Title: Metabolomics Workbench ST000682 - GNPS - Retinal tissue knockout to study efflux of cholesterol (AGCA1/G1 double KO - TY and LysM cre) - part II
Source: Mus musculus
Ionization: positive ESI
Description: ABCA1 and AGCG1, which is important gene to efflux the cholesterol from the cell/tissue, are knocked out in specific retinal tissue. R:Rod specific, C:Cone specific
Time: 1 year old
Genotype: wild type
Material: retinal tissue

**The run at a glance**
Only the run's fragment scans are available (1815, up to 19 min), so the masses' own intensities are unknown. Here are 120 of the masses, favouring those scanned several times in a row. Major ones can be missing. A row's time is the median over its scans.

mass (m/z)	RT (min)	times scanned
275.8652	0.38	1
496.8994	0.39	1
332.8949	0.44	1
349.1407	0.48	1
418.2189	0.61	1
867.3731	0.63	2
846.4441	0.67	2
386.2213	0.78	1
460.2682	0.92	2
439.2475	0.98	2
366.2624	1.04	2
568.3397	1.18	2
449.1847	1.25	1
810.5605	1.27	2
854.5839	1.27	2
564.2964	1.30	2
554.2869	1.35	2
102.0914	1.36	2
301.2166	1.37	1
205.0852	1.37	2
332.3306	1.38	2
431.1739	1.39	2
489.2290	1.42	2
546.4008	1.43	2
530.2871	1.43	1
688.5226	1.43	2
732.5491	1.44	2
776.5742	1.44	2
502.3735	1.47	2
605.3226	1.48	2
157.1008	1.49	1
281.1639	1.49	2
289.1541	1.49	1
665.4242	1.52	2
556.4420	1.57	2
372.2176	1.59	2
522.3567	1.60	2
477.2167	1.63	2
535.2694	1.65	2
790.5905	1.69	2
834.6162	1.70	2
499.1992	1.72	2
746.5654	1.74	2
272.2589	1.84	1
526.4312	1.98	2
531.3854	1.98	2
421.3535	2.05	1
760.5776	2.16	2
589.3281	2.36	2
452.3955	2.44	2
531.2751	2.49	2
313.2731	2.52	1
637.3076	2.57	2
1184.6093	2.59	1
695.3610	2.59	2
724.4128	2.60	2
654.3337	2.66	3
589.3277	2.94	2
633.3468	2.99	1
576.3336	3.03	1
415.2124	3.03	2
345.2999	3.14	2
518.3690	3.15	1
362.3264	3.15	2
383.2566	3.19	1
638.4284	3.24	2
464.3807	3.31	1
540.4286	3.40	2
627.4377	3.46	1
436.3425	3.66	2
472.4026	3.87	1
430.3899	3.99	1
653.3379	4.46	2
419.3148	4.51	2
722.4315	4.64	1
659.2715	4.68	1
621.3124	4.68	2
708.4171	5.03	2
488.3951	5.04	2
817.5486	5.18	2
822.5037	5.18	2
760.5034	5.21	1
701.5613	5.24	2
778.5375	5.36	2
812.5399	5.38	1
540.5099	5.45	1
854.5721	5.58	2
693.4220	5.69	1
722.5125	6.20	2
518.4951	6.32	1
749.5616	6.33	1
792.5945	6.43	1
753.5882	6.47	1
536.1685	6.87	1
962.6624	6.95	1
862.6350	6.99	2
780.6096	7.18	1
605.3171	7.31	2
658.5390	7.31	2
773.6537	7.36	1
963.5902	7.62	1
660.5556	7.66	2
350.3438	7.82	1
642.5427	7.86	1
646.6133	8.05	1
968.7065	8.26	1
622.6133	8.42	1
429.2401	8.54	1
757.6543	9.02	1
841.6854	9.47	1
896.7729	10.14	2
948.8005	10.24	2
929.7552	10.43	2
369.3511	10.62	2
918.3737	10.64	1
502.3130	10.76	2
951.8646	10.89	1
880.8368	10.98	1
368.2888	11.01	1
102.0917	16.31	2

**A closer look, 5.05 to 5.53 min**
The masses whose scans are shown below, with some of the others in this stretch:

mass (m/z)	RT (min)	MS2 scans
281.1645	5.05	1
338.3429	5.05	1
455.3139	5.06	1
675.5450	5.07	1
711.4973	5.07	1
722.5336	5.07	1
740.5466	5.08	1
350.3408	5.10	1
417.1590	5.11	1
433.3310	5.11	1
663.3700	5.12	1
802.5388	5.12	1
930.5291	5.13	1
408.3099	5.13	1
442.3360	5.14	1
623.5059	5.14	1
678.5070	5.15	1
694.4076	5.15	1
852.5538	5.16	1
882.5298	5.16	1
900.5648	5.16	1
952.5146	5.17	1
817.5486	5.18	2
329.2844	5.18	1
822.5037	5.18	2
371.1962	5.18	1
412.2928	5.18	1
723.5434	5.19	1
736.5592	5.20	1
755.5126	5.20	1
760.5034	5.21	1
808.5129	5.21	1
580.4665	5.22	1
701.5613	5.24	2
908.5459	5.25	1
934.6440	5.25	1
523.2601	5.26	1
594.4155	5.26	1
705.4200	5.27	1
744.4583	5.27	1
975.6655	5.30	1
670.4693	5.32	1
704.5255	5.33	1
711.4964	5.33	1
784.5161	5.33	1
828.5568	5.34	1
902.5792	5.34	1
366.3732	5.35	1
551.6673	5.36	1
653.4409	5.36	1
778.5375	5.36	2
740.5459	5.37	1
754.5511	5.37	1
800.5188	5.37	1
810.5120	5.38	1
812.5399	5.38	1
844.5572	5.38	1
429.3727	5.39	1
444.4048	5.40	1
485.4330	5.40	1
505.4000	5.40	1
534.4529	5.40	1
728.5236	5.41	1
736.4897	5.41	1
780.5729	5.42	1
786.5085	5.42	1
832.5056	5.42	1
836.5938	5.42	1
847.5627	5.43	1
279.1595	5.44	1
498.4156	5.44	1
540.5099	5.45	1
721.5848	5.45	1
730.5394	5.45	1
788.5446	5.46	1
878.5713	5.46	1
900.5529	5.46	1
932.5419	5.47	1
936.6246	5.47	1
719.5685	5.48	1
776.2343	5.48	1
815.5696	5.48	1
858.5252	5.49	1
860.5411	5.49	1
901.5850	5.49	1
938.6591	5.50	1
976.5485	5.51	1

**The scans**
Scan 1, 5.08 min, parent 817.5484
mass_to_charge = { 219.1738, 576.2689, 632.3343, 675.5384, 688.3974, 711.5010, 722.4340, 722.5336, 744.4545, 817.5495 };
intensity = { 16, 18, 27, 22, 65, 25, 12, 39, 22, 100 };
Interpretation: Ion formula probably C48H73N4O7+. This scan alone may not settle the call. (p = 0.71).
Peaks: 817.5495 C48H73N4O7+ precursor; 744.4545 C44H62N3O7+ (C4H11N lost); 722.5336 C45H72NO6+ (C3HN3O lost); 688.3974 C40H54N3O7+ (C8H19N lost); 632.3343 C36H46N3O7+ (C12H27N lost); 576.2689 C32H38N3O7+; 219.1738 C15H23O+

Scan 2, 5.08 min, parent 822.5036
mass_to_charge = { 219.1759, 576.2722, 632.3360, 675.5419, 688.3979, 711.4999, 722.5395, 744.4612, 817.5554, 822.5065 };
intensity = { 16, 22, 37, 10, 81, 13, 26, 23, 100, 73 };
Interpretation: Ion formula probably C48H69N3NaO7+. Another ion of the same compound would help confirm this. (p = 0.66).
Peaks: 822.5065 C48H69N3NaO7+ precursor; 219.1759 C15H23O+

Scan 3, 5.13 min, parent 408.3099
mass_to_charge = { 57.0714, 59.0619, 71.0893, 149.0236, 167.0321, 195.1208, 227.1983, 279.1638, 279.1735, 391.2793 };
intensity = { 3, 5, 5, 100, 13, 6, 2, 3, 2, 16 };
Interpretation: Likely formula C24H38O4 ([M+NH4]+, ion C24H42NO4+). (p = 0.84).
Peaks: 149.0236 C8H5O3+

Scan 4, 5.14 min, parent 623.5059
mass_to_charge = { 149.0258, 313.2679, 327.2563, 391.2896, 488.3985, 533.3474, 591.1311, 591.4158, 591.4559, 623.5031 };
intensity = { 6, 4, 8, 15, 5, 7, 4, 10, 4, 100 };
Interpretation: Formula: undetermined. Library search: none.

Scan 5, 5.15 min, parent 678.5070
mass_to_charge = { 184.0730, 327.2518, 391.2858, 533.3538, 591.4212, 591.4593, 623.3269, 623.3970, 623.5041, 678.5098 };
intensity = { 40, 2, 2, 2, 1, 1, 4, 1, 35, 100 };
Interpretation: PC 28:0, C36H72NO8P, [M+H]+; phosphatidylcholine by its class-specific fragments. Only the total of carbons and double bonds is known.
Peaks: 678.5098 C36H73NO8P+ precursor; 623.5041 C34H72O7P+ (C2HNO lost); 184.0730 C5H15NO4P+

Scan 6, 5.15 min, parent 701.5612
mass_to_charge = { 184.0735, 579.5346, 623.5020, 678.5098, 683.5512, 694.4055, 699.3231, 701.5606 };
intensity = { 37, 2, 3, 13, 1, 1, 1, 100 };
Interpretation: SM 34:2;O2, C39H77N2O6P, [M+H]+; sphingomyelin by its class-specific fragments.
Peaks: 701.5606 C39H78N2O6P+ precursor; 184.0735 C5H15NO4P+

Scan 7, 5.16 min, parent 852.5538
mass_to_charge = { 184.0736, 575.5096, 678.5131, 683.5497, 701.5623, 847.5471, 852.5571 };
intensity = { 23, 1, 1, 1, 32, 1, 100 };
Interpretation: phosphatidylcholine; PC 42:11; C50H78NO8P; [M+H]+. Only the total of carbons and double bonds is known.
Peaks: 852.5571 C50H79NO8P+ precursor; 184.0736 C5H15NO4P+

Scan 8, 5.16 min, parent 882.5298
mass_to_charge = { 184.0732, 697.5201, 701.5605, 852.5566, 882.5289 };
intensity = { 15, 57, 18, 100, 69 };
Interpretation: Lipid: PS 44:11 (C50H76NO10P, [M+H]+).

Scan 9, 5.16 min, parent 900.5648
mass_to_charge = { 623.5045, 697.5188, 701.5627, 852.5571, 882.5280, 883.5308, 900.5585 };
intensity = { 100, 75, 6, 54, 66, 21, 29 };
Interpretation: Ion formula probably C47H83NO13P+. (p = 0.57).
Peaks: 900.5585 C47H83NO13P+ precursor; 882.5280 C47H79O13P+•; 701.5627 C44H78O4P+ (C3H5NO9 lost); 697.5188 C40H74O7P+

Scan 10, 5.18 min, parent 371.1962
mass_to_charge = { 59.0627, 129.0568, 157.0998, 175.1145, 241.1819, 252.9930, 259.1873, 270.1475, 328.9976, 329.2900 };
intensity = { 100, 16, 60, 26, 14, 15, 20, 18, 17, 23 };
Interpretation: Formula: undetermined. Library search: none.

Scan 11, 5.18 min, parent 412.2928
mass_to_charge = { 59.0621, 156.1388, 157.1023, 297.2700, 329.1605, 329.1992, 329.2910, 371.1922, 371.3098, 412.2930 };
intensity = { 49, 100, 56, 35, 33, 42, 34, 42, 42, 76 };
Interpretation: Low-mass fragments fit 157.1023 C12H13+. Formula: undetermined. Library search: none.

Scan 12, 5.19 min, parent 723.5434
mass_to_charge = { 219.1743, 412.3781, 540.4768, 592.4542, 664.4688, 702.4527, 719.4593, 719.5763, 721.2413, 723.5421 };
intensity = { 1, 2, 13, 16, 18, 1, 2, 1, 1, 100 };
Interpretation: Appears at about the same time as scan 6, and together they fit one molecule, C39H77N2O6P, as [M+H]+ there and [M+Na]+ here. The ion is then C39H77N2NaO6P+.
Peaks: 723.5421 C39H77N2NaO6P+ precursor; 664.4688 C36H68NNaO6P+ (C3H9N lost); 412.3781 C25H50NO3+; 219.1743 C15H23O+

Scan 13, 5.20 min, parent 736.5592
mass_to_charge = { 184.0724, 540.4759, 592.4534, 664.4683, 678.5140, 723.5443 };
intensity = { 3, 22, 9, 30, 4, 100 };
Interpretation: Ranked ion formulas (unconfirmed): C39H78NO11+, score 0.10. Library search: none.

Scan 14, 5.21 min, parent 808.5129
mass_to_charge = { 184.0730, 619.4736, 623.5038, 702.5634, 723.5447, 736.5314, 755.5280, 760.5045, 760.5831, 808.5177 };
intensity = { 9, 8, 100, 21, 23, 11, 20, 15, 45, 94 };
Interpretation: Fragments are those of a phosphatidylserine. Mass fits PS 38:6, C44H74NO10P, as [M+H]+.

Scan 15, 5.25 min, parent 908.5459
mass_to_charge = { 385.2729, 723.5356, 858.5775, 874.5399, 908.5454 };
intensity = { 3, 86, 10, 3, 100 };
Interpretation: Ion formula probably C52H79NO10P+. (p = 0.88)

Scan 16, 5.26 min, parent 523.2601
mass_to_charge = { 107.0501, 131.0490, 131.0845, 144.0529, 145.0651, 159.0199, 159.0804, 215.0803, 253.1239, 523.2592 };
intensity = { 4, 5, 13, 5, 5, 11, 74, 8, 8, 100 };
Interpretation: Low-mass fragments fit 107.0501 C7H7O+. Ranked ion formulas (unconfirmed): C33H35N2O4+, score 0.09. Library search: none.

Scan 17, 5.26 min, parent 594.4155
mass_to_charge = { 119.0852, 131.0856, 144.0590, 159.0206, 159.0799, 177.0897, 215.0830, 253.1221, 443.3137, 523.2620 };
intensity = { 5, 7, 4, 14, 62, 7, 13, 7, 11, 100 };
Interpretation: Low-mass fragments fit 131.0856 C10H11+, 119.0852 C9H11+. Formula: undetermined. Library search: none.

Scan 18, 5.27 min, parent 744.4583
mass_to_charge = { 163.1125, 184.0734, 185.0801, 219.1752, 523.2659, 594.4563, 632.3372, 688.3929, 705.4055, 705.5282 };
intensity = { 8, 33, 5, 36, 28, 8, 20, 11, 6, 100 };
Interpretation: Precursor loses C4H8 to 688.3929. Low-mass fragments fit 163.1125 C11H15O+. Formula: undetermined. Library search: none.

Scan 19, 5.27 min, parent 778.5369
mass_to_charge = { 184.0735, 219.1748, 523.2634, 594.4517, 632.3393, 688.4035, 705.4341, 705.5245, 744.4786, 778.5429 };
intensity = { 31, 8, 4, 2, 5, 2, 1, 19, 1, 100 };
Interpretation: Level 3: PC 36:6 | C44H76NO8P | [M+H]+. Sum composition; the individual chains are not resolved.
Peaks: 778.5429 C44H77NO8P+ precursor; 705.5245 C42H74O6P+ (C2H3NO2 lost); 219.1748 C15H23O+; 184.0735 C5H15NO4P+

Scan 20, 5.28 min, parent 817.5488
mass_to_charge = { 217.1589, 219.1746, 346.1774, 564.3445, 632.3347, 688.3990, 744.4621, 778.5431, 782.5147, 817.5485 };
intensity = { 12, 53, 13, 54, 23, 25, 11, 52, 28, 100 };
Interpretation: Likely formula C48H69N3O7 ([M+NH4]+, ion C48H73N4O7+). (p = 0.72).
Possible structures for C48H69N3O7 [M+NH4]+ (probability): CC(C)(C)c1cc(Cn2c(=O)n(Cc3cc(C(C)(C)C)c(O)c(C(C)(C)C)c3)c(=O)n(C(O)c3cc(C(C)(C)C)c(O)c(C(C)(C)C)c3)c2=O)cc(C(C)(C)C)c1O (in silico), p=0.12; CC(C)(C)c1cc(Cn2c(=O)n(Cc3cc(C(C)(C)C)c(O)c(C(C)(C)C)c3)c(=O)n(Cc3cc(C(C)(C)C)c(O)c(C(C)(C)CO)c3)c2=O)cc(C(C)(C)C)c1O (in silico), p=0.04; something else, p=0.84
Peaks: 817.5485 C48H73N4O7+ precursor; 782.5147 C48H68N3O6+ (H2O + NH3 lost); 778.5431 C46H72N3O7+ (C2HN lost); 744.4621 C44H62N3O7+ (C4H11N lost); 688.3990 C40H54N3O7+ (C8H19N lost); 632.3347 C36H46N3O7+ (C12H27N lost); 564.3445 C33H46N3O5+; 346.1774 C18H24N3O4+; 219.1746 C15H23O+; 217.1589 C15H21O+

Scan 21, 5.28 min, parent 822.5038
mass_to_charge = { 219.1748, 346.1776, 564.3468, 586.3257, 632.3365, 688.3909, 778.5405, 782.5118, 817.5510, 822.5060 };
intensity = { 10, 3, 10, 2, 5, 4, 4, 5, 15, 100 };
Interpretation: Comes out with scan 20, and together they fit one molecule, C48H69N3O7, as [M+NH4]+ there and [M+Na]+ here. The ion is then C48H69N3NaO7+.
Possible structures for C48H69N3O7 [M+Na]+ (probability): CC(C)(C)c1cc(Cn2c(=O)n(Cc3cc(C(C)(C)C)c(O)c(C(C)(C)C)c3)c(=O)n(C(O)c3cc(C(C)(C)C)c(O)c(C(C)(C)C)c3)c2=O)cc(C(C)(C)C)c1O (in silico), p=0.05; CC(C)(C)c1cc(Cn2c(=O)n(Cc3cc(C(C)(C)C)c(O)c(C(C)(C)C)c3)c(=O)n(Cc3cc(C(C)(C)C)c(O)c(C(C)(C)CO)c3)c2=O)cc(C(C)(C)C)c1O (in silico), p=0.05; CC(C)(C)c1cc(Cn2c(=O)n(Cc3cc(C(C)(C)C)c(O)c(C(C)(C)C)c3)c(=O)n(Cc3cc(C(C)(C)C)c(O)c(C(C)(C)C)c3O)c2=O)cc(C(C)(C)C)c1O (in silico), p=0.03; something else, p=0.87
Peaks: 822.5060 C48H69N3NaO7+ precursor; 688.3909 C38H55N3NaO7+ (C10H14 lost); 219.1748 C15H23O+

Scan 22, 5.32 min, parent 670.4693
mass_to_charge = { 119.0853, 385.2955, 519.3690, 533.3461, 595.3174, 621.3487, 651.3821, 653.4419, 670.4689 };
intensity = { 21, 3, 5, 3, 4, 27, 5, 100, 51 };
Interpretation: Likely formula C40H60O7 ([M+NH4]+, ion C40H64NO7+). (p = 0.76).
Peaks: 670.4689 C40H64NO7+ precursor; 653.4419 C40H61O7+ (NH3 lost); 519.3690 C31H51O6+ (C9H13NO lost); 119.0853 C9H11+

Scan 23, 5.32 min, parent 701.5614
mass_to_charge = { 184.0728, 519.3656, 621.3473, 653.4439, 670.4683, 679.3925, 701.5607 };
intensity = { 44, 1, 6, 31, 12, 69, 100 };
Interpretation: Fragments are those of a sphingomyelin. Mass fits SM 34:2;O2, C39H77N2O6P, as [M+H]+. Sum composition; the individual chains are not resolved.
Peaks: 701.5607 C39H78N2O6P+ precursor; 184.0728 C5H15NO4P+

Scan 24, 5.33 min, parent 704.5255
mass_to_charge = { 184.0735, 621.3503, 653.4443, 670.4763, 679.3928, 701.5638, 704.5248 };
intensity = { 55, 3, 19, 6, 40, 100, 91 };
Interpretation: PC 30:1, C38H74NO8P, [M+H]+; phosphatidylcholine by its class-specific fragments.
Peaks: 704.5248 C38H75NO8P+ precursor; 670.4763 C37H69NO7P+; 184.0735 C5H15NO4P+

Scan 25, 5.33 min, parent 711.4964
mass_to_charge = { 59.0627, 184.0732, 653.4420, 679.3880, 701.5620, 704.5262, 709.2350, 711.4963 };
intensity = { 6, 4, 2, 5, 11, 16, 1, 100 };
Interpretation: Ion formula probably C42H67N2O7+. Another ion of the same compound would help confirm this.

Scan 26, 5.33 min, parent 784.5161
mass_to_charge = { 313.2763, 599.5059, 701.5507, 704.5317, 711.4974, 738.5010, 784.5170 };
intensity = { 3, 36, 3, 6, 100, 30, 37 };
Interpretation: PS 36:4, C42H74NO10P, [M+H]+; phosphatidylserine by its class-specific fragments. Sum composition; the individual chains are not resolved.
Peaks: 784.5170 C42H75NO10P+ precursor; 711.4974 C40H72O8P+ (C2H3NO2 lost); 599.5059 C39H67O4+ (C3H8NO6P lost)

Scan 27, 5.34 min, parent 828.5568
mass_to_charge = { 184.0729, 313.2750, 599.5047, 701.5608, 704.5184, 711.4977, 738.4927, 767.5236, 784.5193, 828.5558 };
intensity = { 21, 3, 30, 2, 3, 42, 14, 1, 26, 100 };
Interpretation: PC 40:9, C48H78NO8P, [M+H]+; phosphatidylcholine by its class-specific fragments. Sum composition; the individual chains are not resolved.
Peaks: 828.5558 C48H79NO8P+ precursor; 599.5047 C39H67O4+; 313.2750 C19H37O3+; 184.0729 C5H15NO4P+

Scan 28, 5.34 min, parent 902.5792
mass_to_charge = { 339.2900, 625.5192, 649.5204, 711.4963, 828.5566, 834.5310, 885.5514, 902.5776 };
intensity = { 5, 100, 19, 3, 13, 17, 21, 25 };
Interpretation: Level 3: PI 38:5 | C47H81O13P | [M+NH4]+.
Peaks: 902.5776 C47H85NO13P+ precursor; 885.5514 C47H82O13P+ (NH3 lost); 339.2900 C21H39O3+

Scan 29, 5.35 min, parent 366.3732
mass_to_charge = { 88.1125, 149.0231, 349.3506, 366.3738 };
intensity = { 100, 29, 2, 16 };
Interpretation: Ion formula probably C24H48NO+. (p = 0.86).
Possible structures for C24H47NO [M+H]+ (probability): N-pentylnonadec-9-enamide, CCCCCCCCCC=CCCCCCCCC(=O)NCCCCC, p=0.27; something else, p=0.73
Peaks: 366.3738 C24H48NO+ precursor; 88.1125 C5H14N+

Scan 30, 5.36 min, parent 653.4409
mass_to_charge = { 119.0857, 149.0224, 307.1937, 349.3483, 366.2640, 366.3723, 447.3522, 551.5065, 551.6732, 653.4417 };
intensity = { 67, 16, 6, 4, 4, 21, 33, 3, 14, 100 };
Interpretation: Appears at about the same time as scan 22, and together they fit one molecule, C40H60O7, as [M+NH4]+ there and [M+H]+ here. That would make the ion C40H61O7+.
Peaks: 653.4417 C40H61O7+ precursor; 349.3483 C24H45O+; 149.0224 C8H5O3+; 119.0857 C9H11+

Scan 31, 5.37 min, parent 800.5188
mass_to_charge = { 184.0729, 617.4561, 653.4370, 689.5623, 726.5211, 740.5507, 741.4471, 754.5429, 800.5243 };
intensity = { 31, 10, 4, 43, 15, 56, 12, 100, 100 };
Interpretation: Appears at about the same time as scan 19, and together they fit one molecule, C44H76NO8P, as [M+H]+ there and [M+Na]+ here. The ion is then C44H76NNaO8P+.

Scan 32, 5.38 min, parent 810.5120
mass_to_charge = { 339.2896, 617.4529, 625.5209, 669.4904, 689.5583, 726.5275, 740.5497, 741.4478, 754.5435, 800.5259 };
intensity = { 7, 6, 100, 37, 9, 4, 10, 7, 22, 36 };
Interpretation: phosphatidylethanolamine; PE 42:11; C47H72NO8P; [M+H]+. Sum composition; the individual chains are not resolved.
Peaks: 741.4478 C43H66O8P+ (C4H7N lost); 669.4904 C45H65O4+ (C2H8NO4P lost); 625.5209 C41H69O4+ (C6H4NO4P lost); 339.2896 C21H39O3+

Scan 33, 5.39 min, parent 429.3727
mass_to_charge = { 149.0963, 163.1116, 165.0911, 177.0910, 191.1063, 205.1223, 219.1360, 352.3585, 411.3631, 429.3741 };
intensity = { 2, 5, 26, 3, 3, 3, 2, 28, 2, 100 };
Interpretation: Ion formula probably C29H49O2+. (p = 0.59).
Peaks: 429.3741 C29H49O2+ precursor; 411.3631 C29H47O+ (H2O lost); 205.1223 C13H17O2+; 191.1063 C12H15O2+; 177.0910 C11H13O2+; 165.0911 C10H13O2+; 163.1116 C11H15O+; 149.0963 C10H13O+

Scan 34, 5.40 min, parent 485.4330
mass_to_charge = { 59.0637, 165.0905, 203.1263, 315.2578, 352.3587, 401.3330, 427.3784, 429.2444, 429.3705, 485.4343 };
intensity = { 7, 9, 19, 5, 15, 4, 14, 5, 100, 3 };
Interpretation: Precursor loses C4H8 to 429.3705. Ranked ion formulas (unconfirmed): C28H57N2O4+, score 0.43; C33H57O2+, score 0.17. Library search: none.

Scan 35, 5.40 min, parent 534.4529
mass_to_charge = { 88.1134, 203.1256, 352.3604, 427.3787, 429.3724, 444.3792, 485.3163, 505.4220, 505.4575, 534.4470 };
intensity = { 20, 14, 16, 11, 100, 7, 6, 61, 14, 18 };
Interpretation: Ion formula probably C33H60NO4+. (p = 0.81).
Peaks: 534.4470 C33H60NO4+ precursor; 505.4220 C32H57O4+ (CH3N lost); 429.3724 C29H49O2+ (C4H11NO2 lost); 427.3787 C26H51O4+ (C7H9N lost); 352.3604 C23H46NO+ (C10H14O3 lost); 88.1134 C5H14N+

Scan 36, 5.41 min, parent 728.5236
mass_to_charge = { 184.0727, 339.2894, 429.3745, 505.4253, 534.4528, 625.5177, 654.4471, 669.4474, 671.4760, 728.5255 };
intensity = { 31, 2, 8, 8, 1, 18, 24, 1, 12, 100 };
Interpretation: Probably PC 32:3, C40H74NO8P, as [M+H]+. (p = 0.81).
Peaks: 728.5255 C40H75NO8P+ precursor; 669.4474 C37H66O8P+ (C3H9N lost); 654.4471 C36H65NO7P+ (C4H10O lost); 534.4528 C33H60NO4+ (C7H15O4P lost); 505.4253 C32H57O4+; 429.3745 C29H49O2+; 339.2894 C21H39O3+; 184.0727 C5H15NO4P+

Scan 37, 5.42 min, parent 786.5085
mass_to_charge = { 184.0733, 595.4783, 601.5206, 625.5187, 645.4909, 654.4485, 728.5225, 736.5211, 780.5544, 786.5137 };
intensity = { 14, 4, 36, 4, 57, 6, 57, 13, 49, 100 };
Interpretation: Formula only (level 4): ion C45H73NO8P+; adduct uncertain.
Peaks: 786.5137 C45H73NO8P+ precursor; 645.4909 C43H65O4+ (C2H8NO4P lost); 625.5187 C41H69O4+ (C4H4NO4P lost); 601.5206 C39H69O4+ (C6H4NO4P lost); 184.0733 C5H15NO4P+

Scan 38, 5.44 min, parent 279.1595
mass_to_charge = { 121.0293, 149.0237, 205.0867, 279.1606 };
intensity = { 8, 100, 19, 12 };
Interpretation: Tentatively Dibutyl phthalate, CCCCOC(=O)c1ccccc1C(=O)OCCCC or a related isomer (C16H22O4, [M+H]+). (p = 0.52). Class: Benzene and substituted derivatives.
Peaks: 279.1606 C16H23O4+ precursor; 205.0867 C12H13O3+ (C4H10O lost); 149.0237 C8H5O3+ (C8H18O lost); 121.0293 C7H5O2+ (C9H18O2 lost)

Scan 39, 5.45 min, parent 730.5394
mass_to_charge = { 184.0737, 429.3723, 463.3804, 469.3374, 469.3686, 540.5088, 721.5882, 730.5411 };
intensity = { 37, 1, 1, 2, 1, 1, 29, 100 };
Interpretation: PC 32:2, C40H76NO8P, [M+H]+; phosphatidylcholine by its class-specific fragments.
Peaks: 730.5411 C40H77NO8P+ precursor; 184.0737 C5H15NO4P+

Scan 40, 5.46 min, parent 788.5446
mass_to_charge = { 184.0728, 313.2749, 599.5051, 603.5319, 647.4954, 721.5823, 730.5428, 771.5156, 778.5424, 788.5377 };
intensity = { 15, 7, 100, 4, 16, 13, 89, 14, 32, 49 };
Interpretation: Ion formula probably C42H79NO10P+. (p = 0.86).
Peaks: 788.5377 C42H79NO10P+ precursor; 771.5156 C42H76O10P+ (NH3 lost); 599.5051 C39H67O4+; 313.2749 C19H37O3+; 184.0728 C5H15NO4P+

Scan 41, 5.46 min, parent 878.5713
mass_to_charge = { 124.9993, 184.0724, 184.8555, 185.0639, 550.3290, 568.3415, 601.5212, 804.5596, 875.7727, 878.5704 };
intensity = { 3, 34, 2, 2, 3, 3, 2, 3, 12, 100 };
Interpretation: Lipid: PC 44:12 (C52H80NO8P, [M+H]+).
Peaks: 878.5704 C52H81NO8P+ precursor; 601.5212 C39H69O4+; 550.3290 C30H49NO6P+; 184.0724 C5H15NO4P+; 124.9993 C2H6O4P+

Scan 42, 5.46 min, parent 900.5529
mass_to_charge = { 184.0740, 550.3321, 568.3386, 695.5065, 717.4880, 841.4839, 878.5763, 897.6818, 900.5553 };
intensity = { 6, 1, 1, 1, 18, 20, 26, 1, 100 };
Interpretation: Comes out with scan 41, and the two masses fit one molecule, C52H80NO8P, as [M+H]+ there and [M+Na]+ here. So this ion is probably C52H80NNaO8P+.
Peaks: 900.5553 C52H80NNaO8P+ precursor; 841.4839 C49H71NaO8P+ (C3H9N lost)

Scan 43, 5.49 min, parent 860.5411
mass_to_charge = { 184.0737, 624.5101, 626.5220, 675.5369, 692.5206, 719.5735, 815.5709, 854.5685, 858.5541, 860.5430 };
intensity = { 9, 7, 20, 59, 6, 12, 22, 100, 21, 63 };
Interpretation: phosphatidylserine; PS 42:8; C48H78NO10P; [M+H]+.

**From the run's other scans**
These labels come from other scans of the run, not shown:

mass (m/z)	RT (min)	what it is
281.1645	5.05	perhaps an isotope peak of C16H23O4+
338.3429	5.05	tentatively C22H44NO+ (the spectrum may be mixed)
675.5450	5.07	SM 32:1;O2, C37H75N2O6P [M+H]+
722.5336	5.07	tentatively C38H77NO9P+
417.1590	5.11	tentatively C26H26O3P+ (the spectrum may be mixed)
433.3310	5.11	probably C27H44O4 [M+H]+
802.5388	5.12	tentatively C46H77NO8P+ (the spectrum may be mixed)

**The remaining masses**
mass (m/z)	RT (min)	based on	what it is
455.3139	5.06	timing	probably [M+Na]+ of the molecule that gives 433.3310 (C27H44O4)
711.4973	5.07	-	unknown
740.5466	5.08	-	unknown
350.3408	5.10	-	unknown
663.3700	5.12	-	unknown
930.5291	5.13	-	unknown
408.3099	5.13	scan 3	probably C24H38O4 [M+NH4]+
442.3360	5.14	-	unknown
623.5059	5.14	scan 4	unknown
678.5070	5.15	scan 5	PC 28:0, C36H72NO8P [M+H]+
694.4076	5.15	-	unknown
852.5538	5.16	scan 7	PC 42:11, C50H78NO8P [M+H]+
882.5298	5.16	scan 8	PS 44:11, C50H76NO10P [M+H]+
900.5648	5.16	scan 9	tentatively C47H83NO13P+
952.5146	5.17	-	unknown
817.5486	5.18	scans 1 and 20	probably C48H69N3O7 [M+NH4]+
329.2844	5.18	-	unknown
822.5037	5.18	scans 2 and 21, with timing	probably [M+Na]+ of the molecule that gives 817.5486 (C48H69N3O7)
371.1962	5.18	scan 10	unknown
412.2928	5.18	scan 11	unknown
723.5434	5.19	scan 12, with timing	probably [M+Na]+ of the molecule that gives 701.5613 (SM 34:2;O2)
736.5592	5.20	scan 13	unknown
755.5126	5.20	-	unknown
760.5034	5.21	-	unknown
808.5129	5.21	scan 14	PS 38:6, C44H74NO10P [M+H]+
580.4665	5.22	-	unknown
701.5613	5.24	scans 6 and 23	SM 34:2;O2, C39H77N2O6P [M+H]+
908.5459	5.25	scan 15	tentatively C52H79NO10P+
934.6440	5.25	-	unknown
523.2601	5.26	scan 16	unknown
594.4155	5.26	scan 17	unknown
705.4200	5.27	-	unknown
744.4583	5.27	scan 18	unknown
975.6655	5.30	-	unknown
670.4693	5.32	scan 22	probably C40H60O7 [M+NH4]+
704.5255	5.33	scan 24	PC 30:1, C38H74NO8P [M+H]+
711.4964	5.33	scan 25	tentatively C42H67N2O7+
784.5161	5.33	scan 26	PS 36:4, C42H74NO10P [M+H]+
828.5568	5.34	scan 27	PC 40:9, C48H78NO8P [M+H]+
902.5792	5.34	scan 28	PI 38:5, C47H81O13P [M+NH4]+
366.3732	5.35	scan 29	tentatively C24H48NO+
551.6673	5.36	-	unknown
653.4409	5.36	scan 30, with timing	probably [M+H]+ of the molecule that gives 670.4693 (C40H60O7)
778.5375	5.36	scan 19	PC 36:6, C44H76NO8P [M+H]+
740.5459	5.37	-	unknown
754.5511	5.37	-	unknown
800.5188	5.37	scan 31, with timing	probably [M+Na]+ of the molecule that gives 778.5375 (PC 36:6)
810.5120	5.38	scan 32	PE 42:11, C47H72NO8P [M+H]+
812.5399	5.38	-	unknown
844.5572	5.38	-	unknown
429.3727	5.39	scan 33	tentatively C29H49O2+
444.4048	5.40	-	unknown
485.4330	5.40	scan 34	unknown
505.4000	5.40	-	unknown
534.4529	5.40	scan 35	tentatively C33H60NO4+
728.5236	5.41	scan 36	likely PC 32:3, C40H74NO8P [M+H]+
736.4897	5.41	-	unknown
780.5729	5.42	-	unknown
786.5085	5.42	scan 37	C45H73NO8P+
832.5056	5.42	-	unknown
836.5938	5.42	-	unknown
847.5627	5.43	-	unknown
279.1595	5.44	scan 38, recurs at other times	tentatively Dibutyl phthalate or an isomer, C16H22O4 [M+H]+, usually a lab contaminant (perhaps background, or a peak's tail)
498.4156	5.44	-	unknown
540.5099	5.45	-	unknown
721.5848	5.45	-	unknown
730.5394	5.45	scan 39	PC 32:2, C40H76NO8P [M+H]+
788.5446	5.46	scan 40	tentatively C42H79NO10P+
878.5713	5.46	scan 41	PC 44:12, C52H80NO8P [M+H]+
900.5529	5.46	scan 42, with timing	probably [M+Na]+ of the molecule that gives 878.5713 (PC 44:12)
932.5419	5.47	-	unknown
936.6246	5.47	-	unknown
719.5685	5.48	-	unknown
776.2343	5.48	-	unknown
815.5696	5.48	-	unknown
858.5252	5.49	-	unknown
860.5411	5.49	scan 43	PS 42:8, C48H78NO10P [M+H]+
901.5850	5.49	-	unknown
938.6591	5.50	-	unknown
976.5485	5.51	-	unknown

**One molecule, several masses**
- At 5.11 min, 2 masses probably come from one molecule, C27H44O4: 433.3310 [M+H]+ and 455.3139 [M+Na]+.
- At 5.18 min, 2 masses probably come from one molecule, C48H69N3O7: 817.5486 [M+NH4]+ and 822.5037 [M+Na]+.
- At 5.24 min, 2 masses probably come from one molecule, SM 34:2;O2 (C39H77N2O6P): 701.5613 [M+H]+ and 723.5434 [M+Na]+.
- At 5.32 min, 2 masses probably come from one molecule, C40H60O7: 670.4693 [M+NH4]+ and 653.4409 [M+H]+.
- At 5.36 min, 2 masses probably come from one molecule, PC 36:6 (C44H76NO8P): 778.5375 [M+H]+ and 800.5188 [M+Na]+.
- At 5.46 min, 2 masses probably come from one molecule, PC 44:12 (C52H80NO8P): 878.5713 [M+H]+ and 900.5529 [M+Na]+.